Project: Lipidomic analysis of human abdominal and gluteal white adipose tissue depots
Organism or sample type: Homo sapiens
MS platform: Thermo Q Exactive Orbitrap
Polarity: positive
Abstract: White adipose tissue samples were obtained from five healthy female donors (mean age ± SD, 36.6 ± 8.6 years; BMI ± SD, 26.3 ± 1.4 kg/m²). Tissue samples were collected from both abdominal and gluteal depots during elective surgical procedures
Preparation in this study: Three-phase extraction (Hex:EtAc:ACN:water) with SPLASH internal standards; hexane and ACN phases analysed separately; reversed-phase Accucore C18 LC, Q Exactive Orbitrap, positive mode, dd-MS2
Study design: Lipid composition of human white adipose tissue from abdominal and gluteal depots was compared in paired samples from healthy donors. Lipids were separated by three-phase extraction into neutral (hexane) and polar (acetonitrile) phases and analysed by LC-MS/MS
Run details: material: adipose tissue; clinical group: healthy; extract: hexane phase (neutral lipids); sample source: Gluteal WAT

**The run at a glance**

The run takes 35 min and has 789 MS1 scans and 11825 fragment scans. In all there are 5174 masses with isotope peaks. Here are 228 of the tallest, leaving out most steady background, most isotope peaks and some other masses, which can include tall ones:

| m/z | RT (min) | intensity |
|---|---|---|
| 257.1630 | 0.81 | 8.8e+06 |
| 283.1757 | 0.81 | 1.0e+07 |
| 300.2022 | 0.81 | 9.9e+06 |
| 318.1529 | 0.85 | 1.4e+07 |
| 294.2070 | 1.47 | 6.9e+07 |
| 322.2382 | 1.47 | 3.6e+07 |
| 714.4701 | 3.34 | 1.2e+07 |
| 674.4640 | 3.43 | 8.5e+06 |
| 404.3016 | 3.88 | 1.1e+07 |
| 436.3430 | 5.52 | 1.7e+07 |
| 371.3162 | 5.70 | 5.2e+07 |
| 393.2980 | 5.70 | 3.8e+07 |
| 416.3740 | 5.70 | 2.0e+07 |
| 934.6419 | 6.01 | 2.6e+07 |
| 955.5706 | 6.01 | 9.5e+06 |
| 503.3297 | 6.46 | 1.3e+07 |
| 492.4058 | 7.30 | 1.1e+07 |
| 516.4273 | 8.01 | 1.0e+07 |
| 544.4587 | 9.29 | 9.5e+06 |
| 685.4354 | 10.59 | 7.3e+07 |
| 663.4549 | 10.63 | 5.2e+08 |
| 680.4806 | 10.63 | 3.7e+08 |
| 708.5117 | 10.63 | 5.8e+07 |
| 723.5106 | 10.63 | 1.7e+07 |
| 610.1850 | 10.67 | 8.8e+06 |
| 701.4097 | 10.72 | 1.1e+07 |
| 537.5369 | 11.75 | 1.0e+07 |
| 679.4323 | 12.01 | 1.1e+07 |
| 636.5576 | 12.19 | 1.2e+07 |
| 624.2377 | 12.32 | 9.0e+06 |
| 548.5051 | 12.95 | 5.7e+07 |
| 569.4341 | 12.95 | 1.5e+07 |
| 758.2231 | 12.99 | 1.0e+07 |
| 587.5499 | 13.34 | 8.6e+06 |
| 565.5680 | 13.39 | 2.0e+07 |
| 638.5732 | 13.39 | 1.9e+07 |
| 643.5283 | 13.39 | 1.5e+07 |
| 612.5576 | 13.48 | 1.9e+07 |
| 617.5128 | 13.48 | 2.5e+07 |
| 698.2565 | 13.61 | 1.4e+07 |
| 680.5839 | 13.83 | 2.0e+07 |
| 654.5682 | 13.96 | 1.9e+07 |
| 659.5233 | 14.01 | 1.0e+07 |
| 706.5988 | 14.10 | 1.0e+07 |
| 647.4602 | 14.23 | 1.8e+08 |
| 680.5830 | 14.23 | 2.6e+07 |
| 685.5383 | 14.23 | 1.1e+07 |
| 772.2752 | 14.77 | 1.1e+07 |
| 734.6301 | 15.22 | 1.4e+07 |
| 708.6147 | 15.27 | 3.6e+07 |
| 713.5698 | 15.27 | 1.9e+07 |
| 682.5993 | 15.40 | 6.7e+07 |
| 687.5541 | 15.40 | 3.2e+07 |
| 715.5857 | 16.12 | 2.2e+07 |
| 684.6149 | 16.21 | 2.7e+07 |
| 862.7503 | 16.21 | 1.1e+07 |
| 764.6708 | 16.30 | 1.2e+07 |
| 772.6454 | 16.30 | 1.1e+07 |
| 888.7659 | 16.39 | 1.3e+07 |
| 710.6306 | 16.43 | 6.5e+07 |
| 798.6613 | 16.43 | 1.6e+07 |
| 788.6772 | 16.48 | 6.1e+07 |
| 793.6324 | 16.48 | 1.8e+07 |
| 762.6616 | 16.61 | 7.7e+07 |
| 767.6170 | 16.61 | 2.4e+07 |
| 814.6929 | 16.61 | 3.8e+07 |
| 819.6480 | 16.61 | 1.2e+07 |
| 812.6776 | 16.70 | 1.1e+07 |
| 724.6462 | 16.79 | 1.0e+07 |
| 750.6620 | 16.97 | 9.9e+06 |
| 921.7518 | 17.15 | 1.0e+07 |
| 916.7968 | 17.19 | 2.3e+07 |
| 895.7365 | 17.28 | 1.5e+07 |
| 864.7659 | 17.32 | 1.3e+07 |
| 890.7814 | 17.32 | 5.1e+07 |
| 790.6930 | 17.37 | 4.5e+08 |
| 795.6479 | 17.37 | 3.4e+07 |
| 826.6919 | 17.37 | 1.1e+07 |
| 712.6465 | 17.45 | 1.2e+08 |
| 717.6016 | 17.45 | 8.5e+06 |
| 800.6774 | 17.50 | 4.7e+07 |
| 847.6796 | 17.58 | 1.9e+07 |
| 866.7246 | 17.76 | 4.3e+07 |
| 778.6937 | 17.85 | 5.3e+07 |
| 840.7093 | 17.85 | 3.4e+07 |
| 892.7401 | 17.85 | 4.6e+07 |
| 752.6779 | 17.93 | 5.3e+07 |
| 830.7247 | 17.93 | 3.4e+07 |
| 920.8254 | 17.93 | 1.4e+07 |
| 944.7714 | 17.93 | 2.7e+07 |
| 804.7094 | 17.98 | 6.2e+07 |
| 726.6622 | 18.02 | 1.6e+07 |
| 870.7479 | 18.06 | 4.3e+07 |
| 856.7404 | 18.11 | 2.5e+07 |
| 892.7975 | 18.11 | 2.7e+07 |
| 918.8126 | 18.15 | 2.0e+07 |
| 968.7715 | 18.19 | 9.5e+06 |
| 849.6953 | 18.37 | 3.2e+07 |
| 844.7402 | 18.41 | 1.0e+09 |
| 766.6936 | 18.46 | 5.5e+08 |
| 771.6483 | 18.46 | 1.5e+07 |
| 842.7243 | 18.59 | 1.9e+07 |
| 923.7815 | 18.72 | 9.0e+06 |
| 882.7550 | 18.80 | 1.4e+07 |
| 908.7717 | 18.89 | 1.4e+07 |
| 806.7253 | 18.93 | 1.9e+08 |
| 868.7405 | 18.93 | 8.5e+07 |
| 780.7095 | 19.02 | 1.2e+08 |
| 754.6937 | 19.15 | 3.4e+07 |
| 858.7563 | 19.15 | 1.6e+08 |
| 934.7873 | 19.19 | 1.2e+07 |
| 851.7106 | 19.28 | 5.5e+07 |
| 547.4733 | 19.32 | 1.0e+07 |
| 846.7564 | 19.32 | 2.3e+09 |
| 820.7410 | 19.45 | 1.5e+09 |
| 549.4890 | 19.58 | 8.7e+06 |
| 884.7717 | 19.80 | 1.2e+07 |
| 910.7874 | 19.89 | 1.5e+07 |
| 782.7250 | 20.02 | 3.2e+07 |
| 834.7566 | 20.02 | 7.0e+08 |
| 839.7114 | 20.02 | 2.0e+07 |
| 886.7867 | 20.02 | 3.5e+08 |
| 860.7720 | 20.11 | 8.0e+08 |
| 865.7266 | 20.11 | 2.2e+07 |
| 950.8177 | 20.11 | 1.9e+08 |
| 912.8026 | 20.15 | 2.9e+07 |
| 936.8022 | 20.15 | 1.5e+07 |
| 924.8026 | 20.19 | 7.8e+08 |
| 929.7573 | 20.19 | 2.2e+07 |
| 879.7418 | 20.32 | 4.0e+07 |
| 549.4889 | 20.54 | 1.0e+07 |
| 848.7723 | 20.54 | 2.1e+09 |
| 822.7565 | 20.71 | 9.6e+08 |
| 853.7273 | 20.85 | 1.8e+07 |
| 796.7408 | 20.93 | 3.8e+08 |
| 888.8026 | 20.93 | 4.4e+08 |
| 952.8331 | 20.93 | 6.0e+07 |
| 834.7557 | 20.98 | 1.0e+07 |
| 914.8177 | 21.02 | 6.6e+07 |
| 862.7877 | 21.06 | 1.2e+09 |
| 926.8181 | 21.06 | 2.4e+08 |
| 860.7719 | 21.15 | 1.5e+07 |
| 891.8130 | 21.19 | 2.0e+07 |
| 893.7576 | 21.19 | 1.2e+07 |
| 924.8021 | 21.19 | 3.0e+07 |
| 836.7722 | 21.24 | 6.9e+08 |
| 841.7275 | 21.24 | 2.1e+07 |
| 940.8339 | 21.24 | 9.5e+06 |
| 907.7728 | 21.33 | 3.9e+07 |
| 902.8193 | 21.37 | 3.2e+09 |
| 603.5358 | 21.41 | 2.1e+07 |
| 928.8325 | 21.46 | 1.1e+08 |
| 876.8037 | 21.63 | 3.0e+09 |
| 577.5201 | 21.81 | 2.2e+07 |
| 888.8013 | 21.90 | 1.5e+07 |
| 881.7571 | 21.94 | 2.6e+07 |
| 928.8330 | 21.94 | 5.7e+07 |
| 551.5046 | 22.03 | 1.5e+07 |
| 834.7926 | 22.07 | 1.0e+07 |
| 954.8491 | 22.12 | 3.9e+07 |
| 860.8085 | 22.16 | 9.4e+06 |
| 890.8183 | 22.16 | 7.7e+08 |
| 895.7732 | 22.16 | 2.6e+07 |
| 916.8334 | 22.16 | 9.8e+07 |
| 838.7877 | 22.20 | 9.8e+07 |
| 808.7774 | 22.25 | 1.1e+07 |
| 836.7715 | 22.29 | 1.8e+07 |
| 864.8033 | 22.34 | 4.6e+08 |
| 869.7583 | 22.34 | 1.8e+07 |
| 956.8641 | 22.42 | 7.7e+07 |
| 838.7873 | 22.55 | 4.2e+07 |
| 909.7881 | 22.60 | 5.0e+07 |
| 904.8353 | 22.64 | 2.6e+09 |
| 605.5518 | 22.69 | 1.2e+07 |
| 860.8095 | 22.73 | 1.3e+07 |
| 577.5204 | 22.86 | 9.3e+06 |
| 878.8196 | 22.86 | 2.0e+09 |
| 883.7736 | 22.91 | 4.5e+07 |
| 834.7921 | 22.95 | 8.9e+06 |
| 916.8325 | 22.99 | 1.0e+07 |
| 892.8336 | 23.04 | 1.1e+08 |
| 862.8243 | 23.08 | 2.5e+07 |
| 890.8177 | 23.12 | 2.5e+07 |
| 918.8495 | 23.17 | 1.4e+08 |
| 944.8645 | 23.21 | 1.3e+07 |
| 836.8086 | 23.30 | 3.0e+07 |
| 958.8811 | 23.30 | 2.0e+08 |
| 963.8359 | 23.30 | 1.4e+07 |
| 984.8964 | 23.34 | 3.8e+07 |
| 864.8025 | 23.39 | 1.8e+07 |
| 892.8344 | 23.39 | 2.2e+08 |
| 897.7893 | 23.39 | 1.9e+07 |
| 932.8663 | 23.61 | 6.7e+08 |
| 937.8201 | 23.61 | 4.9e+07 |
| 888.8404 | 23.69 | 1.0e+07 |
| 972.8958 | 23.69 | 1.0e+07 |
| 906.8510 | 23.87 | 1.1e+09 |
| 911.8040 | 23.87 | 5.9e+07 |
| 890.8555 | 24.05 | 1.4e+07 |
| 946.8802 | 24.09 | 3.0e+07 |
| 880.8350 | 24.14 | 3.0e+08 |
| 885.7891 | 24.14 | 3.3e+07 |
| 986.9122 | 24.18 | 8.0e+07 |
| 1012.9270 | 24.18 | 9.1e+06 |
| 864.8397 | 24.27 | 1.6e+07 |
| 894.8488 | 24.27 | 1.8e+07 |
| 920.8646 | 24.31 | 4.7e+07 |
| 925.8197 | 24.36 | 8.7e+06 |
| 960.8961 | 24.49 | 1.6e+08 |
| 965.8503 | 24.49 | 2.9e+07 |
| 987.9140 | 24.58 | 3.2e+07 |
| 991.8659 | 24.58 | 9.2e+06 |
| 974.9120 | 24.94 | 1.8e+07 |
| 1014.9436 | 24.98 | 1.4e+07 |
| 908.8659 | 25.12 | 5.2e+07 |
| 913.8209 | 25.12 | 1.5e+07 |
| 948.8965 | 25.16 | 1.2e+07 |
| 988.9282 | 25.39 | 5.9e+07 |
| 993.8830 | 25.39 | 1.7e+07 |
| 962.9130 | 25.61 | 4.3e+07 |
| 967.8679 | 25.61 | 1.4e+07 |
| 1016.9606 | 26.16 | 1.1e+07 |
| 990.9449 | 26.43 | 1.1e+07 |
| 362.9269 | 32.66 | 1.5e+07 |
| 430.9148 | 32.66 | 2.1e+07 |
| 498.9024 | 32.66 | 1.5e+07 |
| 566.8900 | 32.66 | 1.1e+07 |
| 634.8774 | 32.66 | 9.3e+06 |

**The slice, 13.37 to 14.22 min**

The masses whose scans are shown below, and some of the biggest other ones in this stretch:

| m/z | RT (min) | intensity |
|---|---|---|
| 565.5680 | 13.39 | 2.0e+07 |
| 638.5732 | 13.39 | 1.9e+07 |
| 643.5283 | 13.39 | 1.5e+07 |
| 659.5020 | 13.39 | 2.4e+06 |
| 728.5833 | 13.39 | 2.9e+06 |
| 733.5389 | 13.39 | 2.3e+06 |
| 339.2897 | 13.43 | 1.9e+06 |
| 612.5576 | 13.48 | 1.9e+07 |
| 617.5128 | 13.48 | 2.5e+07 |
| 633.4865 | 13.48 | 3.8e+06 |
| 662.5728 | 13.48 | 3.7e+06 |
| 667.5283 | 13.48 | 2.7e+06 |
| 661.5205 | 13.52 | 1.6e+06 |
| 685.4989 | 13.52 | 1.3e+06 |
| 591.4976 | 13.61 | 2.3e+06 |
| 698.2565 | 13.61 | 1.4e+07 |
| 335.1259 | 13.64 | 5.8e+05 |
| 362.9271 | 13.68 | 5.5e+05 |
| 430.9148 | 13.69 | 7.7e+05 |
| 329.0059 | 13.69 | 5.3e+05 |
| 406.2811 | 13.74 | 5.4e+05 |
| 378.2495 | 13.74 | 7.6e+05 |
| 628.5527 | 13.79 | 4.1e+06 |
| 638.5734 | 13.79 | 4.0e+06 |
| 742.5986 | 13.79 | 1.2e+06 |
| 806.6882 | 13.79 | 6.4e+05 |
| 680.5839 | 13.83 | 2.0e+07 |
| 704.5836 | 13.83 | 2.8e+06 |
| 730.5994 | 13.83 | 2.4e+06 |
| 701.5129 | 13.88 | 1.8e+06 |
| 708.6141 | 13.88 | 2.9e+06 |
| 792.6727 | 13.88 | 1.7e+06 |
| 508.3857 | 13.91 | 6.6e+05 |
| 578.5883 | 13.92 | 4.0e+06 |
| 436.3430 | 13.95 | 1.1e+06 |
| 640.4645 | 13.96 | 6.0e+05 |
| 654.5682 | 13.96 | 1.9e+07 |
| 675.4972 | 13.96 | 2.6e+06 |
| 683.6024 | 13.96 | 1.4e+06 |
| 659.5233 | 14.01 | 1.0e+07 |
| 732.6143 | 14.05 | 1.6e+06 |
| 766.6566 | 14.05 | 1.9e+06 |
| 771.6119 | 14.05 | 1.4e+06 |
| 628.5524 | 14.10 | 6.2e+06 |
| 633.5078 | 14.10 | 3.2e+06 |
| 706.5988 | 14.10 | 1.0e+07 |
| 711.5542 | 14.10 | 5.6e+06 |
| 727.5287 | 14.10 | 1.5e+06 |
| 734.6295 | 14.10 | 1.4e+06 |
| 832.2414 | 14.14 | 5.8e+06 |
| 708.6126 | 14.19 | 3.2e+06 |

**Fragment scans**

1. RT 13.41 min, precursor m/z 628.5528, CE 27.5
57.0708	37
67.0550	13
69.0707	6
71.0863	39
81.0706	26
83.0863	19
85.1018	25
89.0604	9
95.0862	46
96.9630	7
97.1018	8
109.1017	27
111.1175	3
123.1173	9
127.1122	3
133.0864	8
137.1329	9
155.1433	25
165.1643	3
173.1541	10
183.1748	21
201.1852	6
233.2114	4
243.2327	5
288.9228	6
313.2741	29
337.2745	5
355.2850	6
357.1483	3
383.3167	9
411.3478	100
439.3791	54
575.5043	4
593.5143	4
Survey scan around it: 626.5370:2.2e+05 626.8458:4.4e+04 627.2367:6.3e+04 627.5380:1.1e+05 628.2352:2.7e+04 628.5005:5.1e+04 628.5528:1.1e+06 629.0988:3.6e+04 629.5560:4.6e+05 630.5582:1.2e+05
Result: Level 3: TG 34:0 | C37H70O6 | [M+NH4]+.
Fragment ions: m/z 57.0708 C4H9+ | m/z 67.0550 C5H7+ | m/z 69.0707 C5H9+ | m/z 71.0863 C5H11+ | m/z 81.0706 C6H9+ | m/z 83.0863 C6H11+ | m/z 85.1018 C6H13+ | m/z 95.0862 C7H11+ | m/z 97.1018 C7H13+ | m/z 109.1017 C8H13+ | m/z 155.1433 C10H19O+ | m/z 173.1541 C10H21O2+ | m/z 183.1748 C12H23O+ | m/z 201.1852 C12H25O2+ | m/z 243.2327 C15H31O2+ | m/z 337.2745 C21H37O3+ | m/z 355.2850 C21H39O4+ | m/z 383.3167 C23H43O4+ | m/z 411.3478 C25H47O4+ | m/z 439.3791 C27H51O4+ | m/z 575.5043 C37H67O4+

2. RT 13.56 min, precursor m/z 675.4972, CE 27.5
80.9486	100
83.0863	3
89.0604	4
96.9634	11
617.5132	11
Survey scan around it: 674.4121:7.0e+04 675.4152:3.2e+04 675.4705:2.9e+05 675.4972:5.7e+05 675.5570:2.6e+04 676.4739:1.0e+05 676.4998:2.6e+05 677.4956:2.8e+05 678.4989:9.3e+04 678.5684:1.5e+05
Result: Composition C39H72KO6+; not identified further. This ion alone may not settle the call. Some main peaks are unassigned, so the spectrum may be mixed.

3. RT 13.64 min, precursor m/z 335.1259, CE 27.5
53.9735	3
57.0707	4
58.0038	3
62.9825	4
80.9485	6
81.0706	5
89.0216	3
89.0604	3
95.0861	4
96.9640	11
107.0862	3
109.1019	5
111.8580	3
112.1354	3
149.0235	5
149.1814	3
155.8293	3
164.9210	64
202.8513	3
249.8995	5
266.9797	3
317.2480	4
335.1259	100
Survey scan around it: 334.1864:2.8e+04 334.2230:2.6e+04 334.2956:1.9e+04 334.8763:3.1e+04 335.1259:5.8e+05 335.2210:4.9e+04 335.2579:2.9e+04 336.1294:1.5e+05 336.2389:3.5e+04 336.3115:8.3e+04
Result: Composition C19H20NaO4+; not identified further. This ion alone may not settle the call.

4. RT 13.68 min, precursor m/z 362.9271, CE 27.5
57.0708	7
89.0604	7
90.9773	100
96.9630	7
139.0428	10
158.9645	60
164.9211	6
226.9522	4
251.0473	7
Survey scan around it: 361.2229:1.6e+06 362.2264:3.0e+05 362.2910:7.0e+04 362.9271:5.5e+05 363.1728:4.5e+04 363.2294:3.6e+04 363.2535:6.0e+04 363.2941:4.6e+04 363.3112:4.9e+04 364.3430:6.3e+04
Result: Likely salt cluster ion. (p = 0.94)

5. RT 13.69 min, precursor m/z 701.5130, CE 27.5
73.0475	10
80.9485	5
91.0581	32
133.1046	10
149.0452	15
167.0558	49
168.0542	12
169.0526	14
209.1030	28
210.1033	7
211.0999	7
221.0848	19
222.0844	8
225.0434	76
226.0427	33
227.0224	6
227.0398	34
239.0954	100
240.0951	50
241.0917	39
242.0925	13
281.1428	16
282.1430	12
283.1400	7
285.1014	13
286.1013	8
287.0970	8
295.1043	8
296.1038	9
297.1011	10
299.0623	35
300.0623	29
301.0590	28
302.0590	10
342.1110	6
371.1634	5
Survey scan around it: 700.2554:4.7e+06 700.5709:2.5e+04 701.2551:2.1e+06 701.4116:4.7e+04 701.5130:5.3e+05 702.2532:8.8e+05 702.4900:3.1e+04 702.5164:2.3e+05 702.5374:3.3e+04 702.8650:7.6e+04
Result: Composition C41H74KO6+; not identified further. This ion alone may not settle the call. Some main peaks are unassigned, so the spectrum may be mixed. The spectrum may be mixed.

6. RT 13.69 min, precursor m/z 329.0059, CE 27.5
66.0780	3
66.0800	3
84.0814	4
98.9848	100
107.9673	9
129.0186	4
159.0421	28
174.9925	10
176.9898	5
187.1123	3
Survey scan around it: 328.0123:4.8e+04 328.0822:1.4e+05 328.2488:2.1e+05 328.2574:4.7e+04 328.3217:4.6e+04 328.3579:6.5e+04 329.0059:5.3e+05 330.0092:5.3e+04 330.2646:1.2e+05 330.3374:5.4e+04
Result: Tentative composition C9H19Cl3O4P+. What was isolated is the M+2 isotope of that ion.

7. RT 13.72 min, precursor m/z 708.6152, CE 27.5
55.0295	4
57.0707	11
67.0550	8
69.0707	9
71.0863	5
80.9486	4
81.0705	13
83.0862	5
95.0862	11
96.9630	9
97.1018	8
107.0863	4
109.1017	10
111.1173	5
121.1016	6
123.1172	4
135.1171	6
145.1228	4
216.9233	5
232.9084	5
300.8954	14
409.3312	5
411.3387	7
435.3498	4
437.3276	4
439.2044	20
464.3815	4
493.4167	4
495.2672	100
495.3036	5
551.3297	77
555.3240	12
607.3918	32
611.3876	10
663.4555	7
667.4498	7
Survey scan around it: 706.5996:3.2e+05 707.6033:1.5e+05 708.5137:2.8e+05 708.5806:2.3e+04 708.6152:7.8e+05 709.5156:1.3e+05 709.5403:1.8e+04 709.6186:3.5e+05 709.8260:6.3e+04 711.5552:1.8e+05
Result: Tentative composition C43H82NO6+. Some main peaks are unassigned, so the spectrum may be mixed.

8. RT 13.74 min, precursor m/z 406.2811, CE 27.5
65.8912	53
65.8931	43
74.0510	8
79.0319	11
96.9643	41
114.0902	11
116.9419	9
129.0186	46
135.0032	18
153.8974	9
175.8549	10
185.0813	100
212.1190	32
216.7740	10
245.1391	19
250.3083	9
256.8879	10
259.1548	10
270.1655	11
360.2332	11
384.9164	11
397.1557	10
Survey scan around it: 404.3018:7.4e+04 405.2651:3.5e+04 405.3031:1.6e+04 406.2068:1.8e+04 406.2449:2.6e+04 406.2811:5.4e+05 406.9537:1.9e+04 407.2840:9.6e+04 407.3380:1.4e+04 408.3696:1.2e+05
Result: Composition C20H40NO7+; not identified further. This scan alone may not settle the call.

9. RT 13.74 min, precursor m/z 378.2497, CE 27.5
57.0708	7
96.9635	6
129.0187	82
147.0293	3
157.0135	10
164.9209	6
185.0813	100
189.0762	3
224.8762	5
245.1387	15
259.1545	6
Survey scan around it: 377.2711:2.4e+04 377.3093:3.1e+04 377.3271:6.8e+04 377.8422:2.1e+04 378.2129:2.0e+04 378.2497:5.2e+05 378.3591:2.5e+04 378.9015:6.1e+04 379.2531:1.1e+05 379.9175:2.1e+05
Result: Likely Tributyl citrate, CCCCOC(=O)CC(O)(CC(=O)OCCCC)C(=O)OCCCC (C18H32O7, [M+NH4]+). (p = 0.73). Class: Carboxylic acids and derivatives.
Chance of each structure for C18H32O7 [M+NH4]+: 0.73 Tributyl citrate, CCCCOC(=O)CC(O)(CC(=O)OCCCC)C(=O)OCCCC | 0.05 tris(2-methylpropyl) 2-hydroxypropane-1,2,3-tricarboxylate, CC(C)COC(=O)CC(O)(CC(=O)OCC(C)C)C(=O)OCC(C)C | 0.03 dibutyl 2-(1-butylperoxyethenyl)-2-hydroxybutanedioate, C=C(OOCCCC)C(O)(CC(=O)OCCCC)C(=O)OCCCC | 0.19 other
Fragment ions: m/z 57.0708 C4H9+ (*CCCC) | m/z 129.0187 C5H5O4+ | m/z 157.0135 C6H5O5+ | m/z 185.0813 C9H13O4+ | m/z 245.1387 C12H21O5+ (*C(O)(CC(=O)OCCCC)C(=O)OCCCC) | m/z 259.1545 C13H23O5+

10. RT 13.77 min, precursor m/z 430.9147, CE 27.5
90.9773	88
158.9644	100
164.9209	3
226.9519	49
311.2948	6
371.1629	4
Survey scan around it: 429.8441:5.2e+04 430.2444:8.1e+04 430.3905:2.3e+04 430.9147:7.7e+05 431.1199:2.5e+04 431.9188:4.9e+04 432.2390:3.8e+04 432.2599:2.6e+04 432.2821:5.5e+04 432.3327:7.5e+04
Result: Likely salt cluster ion. (p = 0.84)

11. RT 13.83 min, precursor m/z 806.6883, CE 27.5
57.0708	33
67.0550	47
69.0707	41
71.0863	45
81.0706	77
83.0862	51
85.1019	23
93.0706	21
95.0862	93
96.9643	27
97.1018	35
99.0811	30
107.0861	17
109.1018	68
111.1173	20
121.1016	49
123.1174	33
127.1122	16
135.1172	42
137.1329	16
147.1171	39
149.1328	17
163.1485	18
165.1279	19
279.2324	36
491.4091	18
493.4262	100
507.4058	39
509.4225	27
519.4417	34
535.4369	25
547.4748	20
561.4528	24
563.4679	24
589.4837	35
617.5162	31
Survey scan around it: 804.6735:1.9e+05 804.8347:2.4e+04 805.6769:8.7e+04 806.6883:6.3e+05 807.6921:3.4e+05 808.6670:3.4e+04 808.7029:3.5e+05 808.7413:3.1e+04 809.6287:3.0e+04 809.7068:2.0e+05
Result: Tentative composition C49H92NO7+.
Fragment ions: m/z 57.0708 C4H9+ | m/z 67.0550 C5H7+ | m/z 69.0707 C5H9+ | m/z 71.0863 C5H11+ | m/z 81.0706 C6H9+ | m/z 83.0862 C6H11+ | m/z 85.1019 C6H13+ | m/z 93.0706 C7H9+ | m/z 95.0862 C7H11+ | m/z 97.1018 C7H13+ | m/z 99.0811 C6H11O+ | m/z 107.0861 C8H11+ | m/z 109.1018 C8H13+ | m/z 111.1173 C8H15+ | m/z 127.1122 C8H15O+ | m/z 147.1171 C11H15+ | m/z 163.1485 C12H19+ | m/z 165.1279 C11H17O+ | m/z 279.2324 C18H31O2+ | m/z 493.4262 C31H57O4+ | m/z 507.4058 C31H55O5+ | m/z 509.4225 C31H57O5+ | m/z 519.4417 C33H59O4+ | m/z 535.4369 C33H59O5+ | m/z 547.4748 C35H63O4+ | m/z 561.4528 C35H61O5+ | m/z 563.4679 C35H63O5+ | m/z 589.4837 C37H65O5+ | m/z 617.5162 C39H69O5+

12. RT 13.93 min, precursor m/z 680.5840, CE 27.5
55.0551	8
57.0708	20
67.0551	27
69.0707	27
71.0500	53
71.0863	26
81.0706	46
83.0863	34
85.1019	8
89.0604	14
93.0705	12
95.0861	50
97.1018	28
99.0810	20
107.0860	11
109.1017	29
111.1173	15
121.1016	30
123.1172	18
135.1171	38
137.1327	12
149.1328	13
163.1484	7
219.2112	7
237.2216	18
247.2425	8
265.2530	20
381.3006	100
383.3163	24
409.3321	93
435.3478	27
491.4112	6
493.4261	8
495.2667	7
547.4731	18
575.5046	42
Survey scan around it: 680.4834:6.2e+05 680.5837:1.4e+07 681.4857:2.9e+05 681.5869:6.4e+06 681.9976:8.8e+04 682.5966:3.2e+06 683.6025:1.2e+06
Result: triacylglycerol; TG 38:2; C41H74O6; [M+NH4]+.
Fragment ions: m/z 55.0551 C4H7+ | m/z 57.0708 C4H9+ | m/z 67.0551 C5H7+ | m/z 69.0707 C5H9+ | m/z 71.0500 C4H7O+ | m/z 71.0863 C5H11+ | m/z 81.0706 C6H9+ | m/z 83.0863 C6H11+ | m/z 85.1019 C6H13+ | m/z 93.0705 C7H9+ | m/z 95.0861 C7H11+ | m/z 97.1018 C7H13+ | m/z 99.0810 C6H11O+ | m/z 107.0860 C8H11+ | m/z 109.1017 C8H13+ | m/z 111.1173 C8H15+ | m/z 163.1484 C12H19+ | m/z 219.2112 C16H27+ | m/z 237.2216 C16H29O+ | m/z 247.2425 C18H31+ | m/z 265.2530 C18H33O+ | m/z 381.3006 C23H41O4+ | m/z 383.3163 C23H43O4+ | m/z 409.3321 C25H45O4+ | m/z 435.3478 C27H47O4+ | m/z 491.4112 C31H55O4+ | m/z 493.4261 C31H57O4+ | m/z 547.4731 C35H63O4+ | m/z 575.5046 C37H67O4+

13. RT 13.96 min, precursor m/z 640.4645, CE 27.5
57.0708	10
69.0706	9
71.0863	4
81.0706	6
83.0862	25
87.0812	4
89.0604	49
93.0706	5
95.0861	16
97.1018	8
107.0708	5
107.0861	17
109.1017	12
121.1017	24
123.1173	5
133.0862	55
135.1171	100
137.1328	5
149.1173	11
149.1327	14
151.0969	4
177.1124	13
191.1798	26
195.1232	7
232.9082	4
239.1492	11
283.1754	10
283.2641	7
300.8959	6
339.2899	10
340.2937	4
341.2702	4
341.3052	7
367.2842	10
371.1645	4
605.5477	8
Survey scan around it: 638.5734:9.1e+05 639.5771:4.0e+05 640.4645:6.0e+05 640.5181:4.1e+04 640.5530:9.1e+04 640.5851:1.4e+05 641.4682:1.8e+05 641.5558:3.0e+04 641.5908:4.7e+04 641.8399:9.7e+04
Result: Tentative composition C32H66NO11+. This spectrum alone may not be enough to confirm it. (p = 0.79).
Fragment ions: m/z 57.0708 C4H9+ | m/z 69.0706 C5H9+ | m/z 71.0863 C5H11+ | m/z 81.0706 C6H9+ | m/z 83.0862 C6H11+ | m/z 87.0812 C5H11O+ | m/z 89.0604 C4H9O2+ | m/z 93.0706 C7H9+ | m/z 95.0861 C7H11+ | m/z 97.1018 C7H13+ | m/z 107.0708 C4H11O3+ | m/z 107.0861 C8H11+ | m/z 109.1017 C8H13+ | m/z 133.0862 C6H13O3+ | m/z 151.0969 C6H15O4+ | m/z 177.1124 C8H17O4+ | m/z 191.1798 C14H23+ | m/z 195.1232 C8H19O5+ | m/z 239.1492 C10H23O6+ | m/z 283.2641 C18H35O2+ | m/z 339.2899 C21H39O3+ | m/z 341.2702 C20H37O4+

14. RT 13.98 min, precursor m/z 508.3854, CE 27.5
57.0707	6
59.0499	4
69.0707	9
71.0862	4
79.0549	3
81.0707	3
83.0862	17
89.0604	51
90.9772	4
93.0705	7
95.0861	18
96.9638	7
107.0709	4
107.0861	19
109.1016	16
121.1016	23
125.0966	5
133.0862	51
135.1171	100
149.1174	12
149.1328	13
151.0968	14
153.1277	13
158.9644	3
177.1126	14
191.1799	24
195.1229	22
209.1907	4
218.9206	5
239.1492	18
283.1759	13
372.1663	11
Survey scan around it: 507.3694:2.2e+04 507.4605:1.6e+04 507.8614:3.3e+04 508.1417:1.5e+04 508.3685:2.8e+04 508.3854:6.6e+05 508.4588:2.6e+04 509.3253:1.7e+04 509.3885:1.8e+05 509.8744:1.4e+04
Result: Likely formula C26H50O8 ([M+NH4]+, ion C26H54NO8+). (p = 0.78).
Fragment ions: m/z 57.0707 C4H9+ | m/z 69.0707 C5H9+ | m/z 83.0862 C6H11+ | m/z 89.0604 C4H9O2+ | m/z 93.0705 C7H9+ | m/z 95.0861 C7H11+ | m/z 107.0861 C8H11+ | m/z 109.1016 C8H13+ | m/z 125.0966 C8H13O+ | m/z 133.0862 C6H13O3+ | m/z 151.0968 C6H15O4+ | m/z 153.1277 C10H17O+ | m/z 177.1126 C8H17O4+ | m/z 191.1799 C14H23+ | m/z 195.1229 C8H19O5+ | m/z 209.1907 C14H25O+ | m/z 239.1492 C10H23O6+ | m/z 283.1759 C12H27O7+

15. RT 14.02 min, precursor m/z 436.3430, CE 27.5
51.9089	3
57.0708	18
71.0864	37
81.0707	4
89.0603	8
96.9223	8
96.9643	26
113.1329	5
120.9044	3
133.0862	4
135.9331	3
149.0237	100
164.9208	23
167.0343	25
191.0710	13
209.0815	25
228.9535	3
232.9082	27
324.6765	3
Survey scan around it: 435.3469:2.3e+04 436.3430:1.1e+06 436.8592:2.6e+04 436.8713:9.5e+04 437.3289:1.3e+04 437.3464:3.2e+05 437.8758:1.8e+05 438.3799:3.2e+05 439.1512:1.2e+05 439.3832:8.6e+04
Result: Tentatively Diisononyl phthalate, CC(C)CCCCCCOC(=O)c1ccccc1C(=O)OCCCCCCC(C)C or a related isomer (C26H42O4, [M+NH4]+). (p = 0.67). Class: Benzene and substituted derivatives.
Chance of each structure for C26H42O4 [M+NH4]+: 0.27 Diisononyl phthalate, CC(C)CCCCCCOC(=O)c1ccccc1C(=O)OCCCCCCC(C)C | 0.03 3-O-pentadecyl 1-O-propyl benzene-1,3-dicarboxylate, CCCCCCCCCCCCCCCOC(=O)c1cccc(C(=O)OCCC)c1 | 0.03 Dinonyl phthalate, CCCCCCCCCOC(=O)c1ccccc1C(=O)OCCCCCCCCC | 0.03 Octyl decyl phthalate, CCCCCCCCCCOC(=O)c1ccccc1C(=O)OCCCCCCCC | 0.64 other
Fragment ions: m/z 57.0708 C4H9+ | m/z 71.0864 C5H11+ | m/z 113.1329 C8H17+ | m/z 149.0237 C8H5O3+ | m/z 167.0343 C8H7O4+ | m/z 191.0710 C11H11O3+ | m/z 209.0815 C11H13O4+

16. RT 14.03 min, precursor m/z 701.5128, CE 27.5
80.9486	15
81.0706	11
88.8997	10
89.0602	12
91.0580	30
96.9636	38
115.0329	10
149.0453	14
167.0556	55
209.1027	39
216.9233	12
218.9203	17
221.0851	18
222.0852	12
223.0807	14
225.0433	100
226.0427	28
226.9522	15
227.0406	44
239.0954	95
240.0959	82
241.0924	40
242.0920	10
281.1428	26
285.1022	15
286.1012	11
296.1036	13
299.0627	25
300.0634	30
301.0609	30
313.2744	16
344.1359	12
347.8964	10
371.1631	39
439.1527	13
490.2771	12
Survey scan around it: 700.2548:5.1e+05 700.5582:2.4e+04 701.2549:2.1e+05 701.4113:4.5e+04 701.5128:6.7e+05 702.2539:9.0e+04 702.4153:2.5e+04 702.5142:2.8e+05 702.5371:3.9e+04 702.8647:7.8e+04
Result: Elutes with scan 12, and together they fit one molecule, C41H74O6, as [M+NH4]+ there and [M+K]+ here. That would make the ion C41H74KO6+.

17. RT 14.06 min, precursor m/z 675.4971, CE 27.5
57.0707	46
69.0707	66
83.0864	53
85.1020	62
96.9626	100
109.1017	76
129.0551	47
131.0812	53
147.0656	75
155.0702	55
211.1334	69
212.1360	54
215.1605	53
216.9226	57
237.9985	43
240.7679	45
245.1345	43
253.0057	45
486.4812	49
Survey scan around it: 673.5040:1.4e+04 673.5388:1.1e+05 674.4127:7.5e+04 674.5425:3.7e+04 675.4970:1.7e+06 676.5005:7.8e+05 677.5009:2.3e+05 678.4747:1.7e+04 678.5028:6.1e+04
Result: Composition C39H72KO6+; not identified further. (p = 0.96). Class: Glycerolipids. This ion alone may not settle the call.
Fragment ions: m/z 57.0707 C4H9+ | m/z 69.0707 C5H9+ | m/z 83.0864 C6H11+ | m/z 85.1020 C6H13+ | m/z 109.1017 C8H13+ | m/z 129.0551 C6H9O3+ | m/z 147.0656 C6H11O4+ | m/z 155.0702 C8H11O3+ | m/z 211.1334 C12H19O3+ | m/z 486.4812 C34H62O+•

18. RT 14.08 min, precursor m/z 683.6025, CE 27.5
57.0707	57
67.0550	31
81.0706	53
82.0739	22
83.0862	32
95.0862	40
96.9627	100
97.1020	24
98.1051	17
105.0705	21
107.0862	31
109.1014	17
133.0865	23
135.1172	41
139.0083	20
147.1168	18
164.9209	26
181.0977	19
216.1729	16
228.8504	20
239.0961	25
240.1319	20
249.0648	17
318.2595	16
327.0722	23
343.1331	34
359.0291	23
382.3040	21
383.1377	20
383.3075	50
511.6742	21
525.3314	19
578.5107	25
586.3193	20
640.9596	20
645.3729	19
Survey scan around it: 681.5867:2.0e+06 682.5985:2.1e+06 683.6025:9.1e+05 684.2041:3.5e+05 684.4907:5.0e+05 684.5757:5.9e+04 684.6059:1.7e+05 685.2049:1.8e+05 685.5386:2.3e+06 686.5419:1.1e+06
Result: Small ions: 133.0865 C6H13O3+, 109.1014 C8H13+, 107.0862 C8H11+, 105.0705 C8H9+, 97.1020 C7H13+, 95.0862 C7H11+, 83.0862 C6H11+, 81.0706 C6H9+, 67.0550 C5H7+, 57.0707 C4H9+. Possible markers: 133.0865 (polyethylene glycol unit).

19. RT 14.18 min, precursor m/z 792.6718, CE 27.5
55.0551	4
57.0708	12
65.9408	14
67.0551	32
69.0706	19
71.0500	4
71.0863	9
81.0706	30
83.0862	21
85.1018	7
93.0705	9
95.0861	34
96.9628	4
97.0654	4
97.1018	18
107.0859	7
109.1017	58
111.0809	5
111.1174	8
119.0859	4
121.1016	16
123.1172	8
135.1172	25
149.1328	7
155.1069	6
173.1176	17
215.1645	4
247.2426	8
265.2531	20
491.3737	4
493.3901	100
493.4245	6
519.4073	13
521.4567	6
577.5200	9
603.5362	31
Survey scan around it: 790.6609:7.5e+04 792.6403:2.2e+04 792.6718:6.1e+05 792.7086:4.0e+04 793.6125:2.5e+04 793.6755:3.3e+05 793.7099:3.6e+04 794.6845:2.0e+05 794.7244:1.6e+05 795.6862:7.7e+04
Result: Tentative composition C48H90NO7+.
Fragment ions: m/z 55.0551 C4H7+ | m/z 57.0708 C4H9+ | m/z 67.0551 C5H7+ | m/z 69.0706 C5H9+ | m/z 71.0500 C4H7O+ | m/z 71.0863 C5H11+ | m/z 81.0706 C6H9+ | m/z 83.0862 C6H11+ | m/z 85.1018 C6H13+ | m/z 93.0705 C7H9+ | m/z 95.0861 C7H11+ | m/z 97.1018 C7H13+ | m/z 107.0859 C8H11+ | m/z 109.1017 C8H13+ | m/z 111.0809 C7H11O+ | m/z 111.1174 C8H15+ | m/z 119.0859 C9H11+ | m/z 155.1069 C9H15O2+ | m/z 173.1176 C9H17O3+ | m/z 247.2426 C18H31+ | m/z 265.2531 C18H33O+ | m/z 493.3901 C30H53O5+ | m/z 519.4073 C32H55O5+ | m/z 577.5200 C37H69O4+ | m/z 603.5362 C39H71O4+

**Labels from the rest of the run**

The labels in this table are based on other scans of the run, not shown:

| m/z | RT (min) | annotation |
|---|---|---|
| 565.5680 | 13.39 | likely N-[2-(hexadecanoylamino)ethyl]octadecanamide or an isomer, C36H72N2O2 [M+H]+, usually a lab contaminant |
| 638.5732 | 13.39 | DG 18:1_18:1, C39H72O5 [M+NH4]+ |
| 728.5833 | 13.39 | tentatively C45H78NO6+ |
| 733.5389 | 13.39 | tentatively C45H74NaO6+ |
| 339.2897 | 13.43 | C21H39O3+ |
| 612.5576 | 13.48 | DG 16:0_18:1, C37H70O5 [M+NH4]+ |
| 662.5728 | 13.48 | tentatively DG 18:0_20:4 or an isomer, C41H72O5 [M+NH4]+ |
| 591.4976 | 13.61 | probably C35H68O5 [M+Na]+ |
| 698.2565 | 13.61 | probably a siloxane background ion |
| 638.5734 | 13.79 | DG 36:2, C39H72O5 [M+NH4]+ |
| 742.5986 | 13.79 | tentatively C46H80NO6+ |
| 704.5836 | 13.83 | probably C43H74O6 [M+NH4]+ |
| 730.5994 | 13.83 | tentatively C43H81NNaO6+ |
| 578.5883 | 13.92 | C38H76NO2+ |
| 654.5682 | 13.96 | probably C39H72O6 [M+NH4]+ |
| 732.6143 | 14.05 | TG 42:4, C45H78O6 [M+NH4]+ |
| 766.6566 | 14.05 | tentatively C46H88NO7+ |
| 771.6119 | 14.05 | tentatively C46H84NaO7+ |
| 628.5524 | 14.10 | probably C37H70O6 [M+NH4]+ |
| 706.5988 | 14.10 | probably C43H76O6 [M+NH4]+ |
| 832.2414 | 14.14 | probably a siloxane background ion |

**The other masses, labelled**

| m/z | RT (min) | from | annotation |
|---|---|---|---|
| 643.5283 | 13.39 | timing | probably [M+Na]+ of the molecule that gives 638.5732 (DG 18:1_18:1) |
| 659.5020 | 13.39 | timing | probably [M+K]+ of the molecule that gives 638.5732 (DG 18:1_18:1) |
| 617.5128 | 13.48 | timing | probably [M+Na]+ of the molecule that gives 612.5576 (DG 16:0_18:1) |
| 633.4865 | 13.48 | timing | probably [M+K]+ of the molecule that gives 612.5576 (DG 16:0_18:1) |
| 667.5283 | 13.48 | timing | probably [M+Na]+ of the molecule that gives 662.5728 (tentatively DG 18:0_20:4 or an isomer) |
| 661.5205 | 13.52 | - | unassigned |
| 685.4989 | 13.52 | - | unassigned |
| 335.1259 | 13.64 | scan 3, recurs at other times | probably C19H20NaO4+ (perhaps background, or a peak's tail) |
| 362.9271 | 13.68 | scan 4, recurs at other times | probably a salt cluster ion (perhaps background, or a peak's tail) |
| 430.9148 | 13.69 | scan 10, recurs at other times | probably a salt cluster ion (perhaps background, or a peak's tail) |
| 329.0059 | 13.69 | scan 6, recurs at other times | perhaps an isotope peak of C9H19Cl3O4P+ (perhaps background, or a peak's tail) |
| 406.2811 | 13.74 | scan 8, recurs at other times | probably C20H40NO7+ (perhaps background, or a peak's tail) |
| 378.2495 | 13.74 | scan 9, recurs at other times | likely Tributyl citrate, C18H32O7 [M+NH4]+, usually a lab contaminant (perhaps background, or a peak's tail) |
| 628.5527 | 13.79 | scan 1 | TG 34:0, C37H70O6 [M+NH4]+ |
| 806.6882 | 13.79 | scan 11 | tentatively C49H92NO7+ |
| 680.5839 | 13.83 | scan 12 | TG 38:2, C41H74O6 [M+NH4]+ |
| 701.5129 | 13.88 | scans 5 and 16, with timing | probably [M+K]+ of the molecule that gives 680.5839 (TG 38:2) |
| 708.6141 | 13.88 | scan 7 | tentatively C43H82NO6+ (the spectrum may be mixed) |
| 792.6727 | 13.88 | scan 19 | tentatively C48H90NO7+ |
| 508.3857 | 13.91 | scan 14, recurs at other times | probably C26H50O8 [M+NH4]+ (perhaps background, or a peak's tail) |
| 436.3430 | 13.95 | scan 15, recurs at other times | tentatively Diisononyl phthalate or an isomer, C26H42O4 [M+NH4]+, usually a lab contaminant (perhaps background, or a peak's tail) |
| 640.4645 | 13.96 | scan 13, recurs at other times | tentatively C32H66NO11+ (perhaps background, or a peak's tail) |
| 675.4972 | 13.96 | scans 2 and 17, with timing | probably [M+K]+ of the molecule that gives 654.5682 (C39H72O6) |
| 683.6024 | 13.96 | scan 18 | unassigned |
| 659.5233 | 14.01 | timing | probably [M+Na]+ of the molecule that gives 654.5682 (C39H72O6) |
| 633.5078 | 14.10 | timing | probably [M+Na]+ of the molecule that gives 628.5524 (C37H70O6) |
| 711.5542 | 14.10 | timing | probably [M+Na]+ of the molecule that gives 706.5988 (C43H76O6) |
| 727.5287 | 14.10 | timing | probably [M+K]+ of the molecule that gives 706.5988 (C43H76O6) |
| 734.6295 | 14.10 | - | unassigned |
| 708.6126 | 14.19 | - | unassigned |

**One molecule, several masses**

- At 13.39 min, 3 masses probably come from one molecule, DG 18:1_18:1 (C39H72O5): 638.5732 [M+NH4]+, 643.5283 [M+Na]+ and 659.5020 [M+K]+.
- At 13.48 min, 3 masses probably come from one molecule, DG 16:0_18:1 (C37H70O5): 612.5576 [M+NH4]+, 617.5128 [M+Na]+ and 633.4865 [M+K]+.
- At 13.48 min, 2 masses probably come from one molecule, tentatively DG 18:0_20:4 or an isomer (C41H72O5): 662.5728 [M+NH4]+ and 667.5283 [M+Na]+.
- At 13.83 min, 2 masses probably come from one molecule, TG 38:2 (C41H74O6): 680.5839 [M+NH4]+ and 701.5129 [M+K]+.
- At 13.96 min, 3 masses probably come from one molecule, C39H72O6: 654.5682 [M+NH4]+, 659.5233 [M+Na]+ and 675.4972 [M+K]+.
- At 14.10 min, 3 masses probably come from one molecule, C43H76O6: 706.5988 [M+NH4]+, 711.5542 [M+Na]+ and 727.5287 [M+K]+.
- At 14.10 min, 2 masses probably come from one molecule, C37H70O6: 628.5524 [M+NH4]+ and 633.5078 [M+Na]+.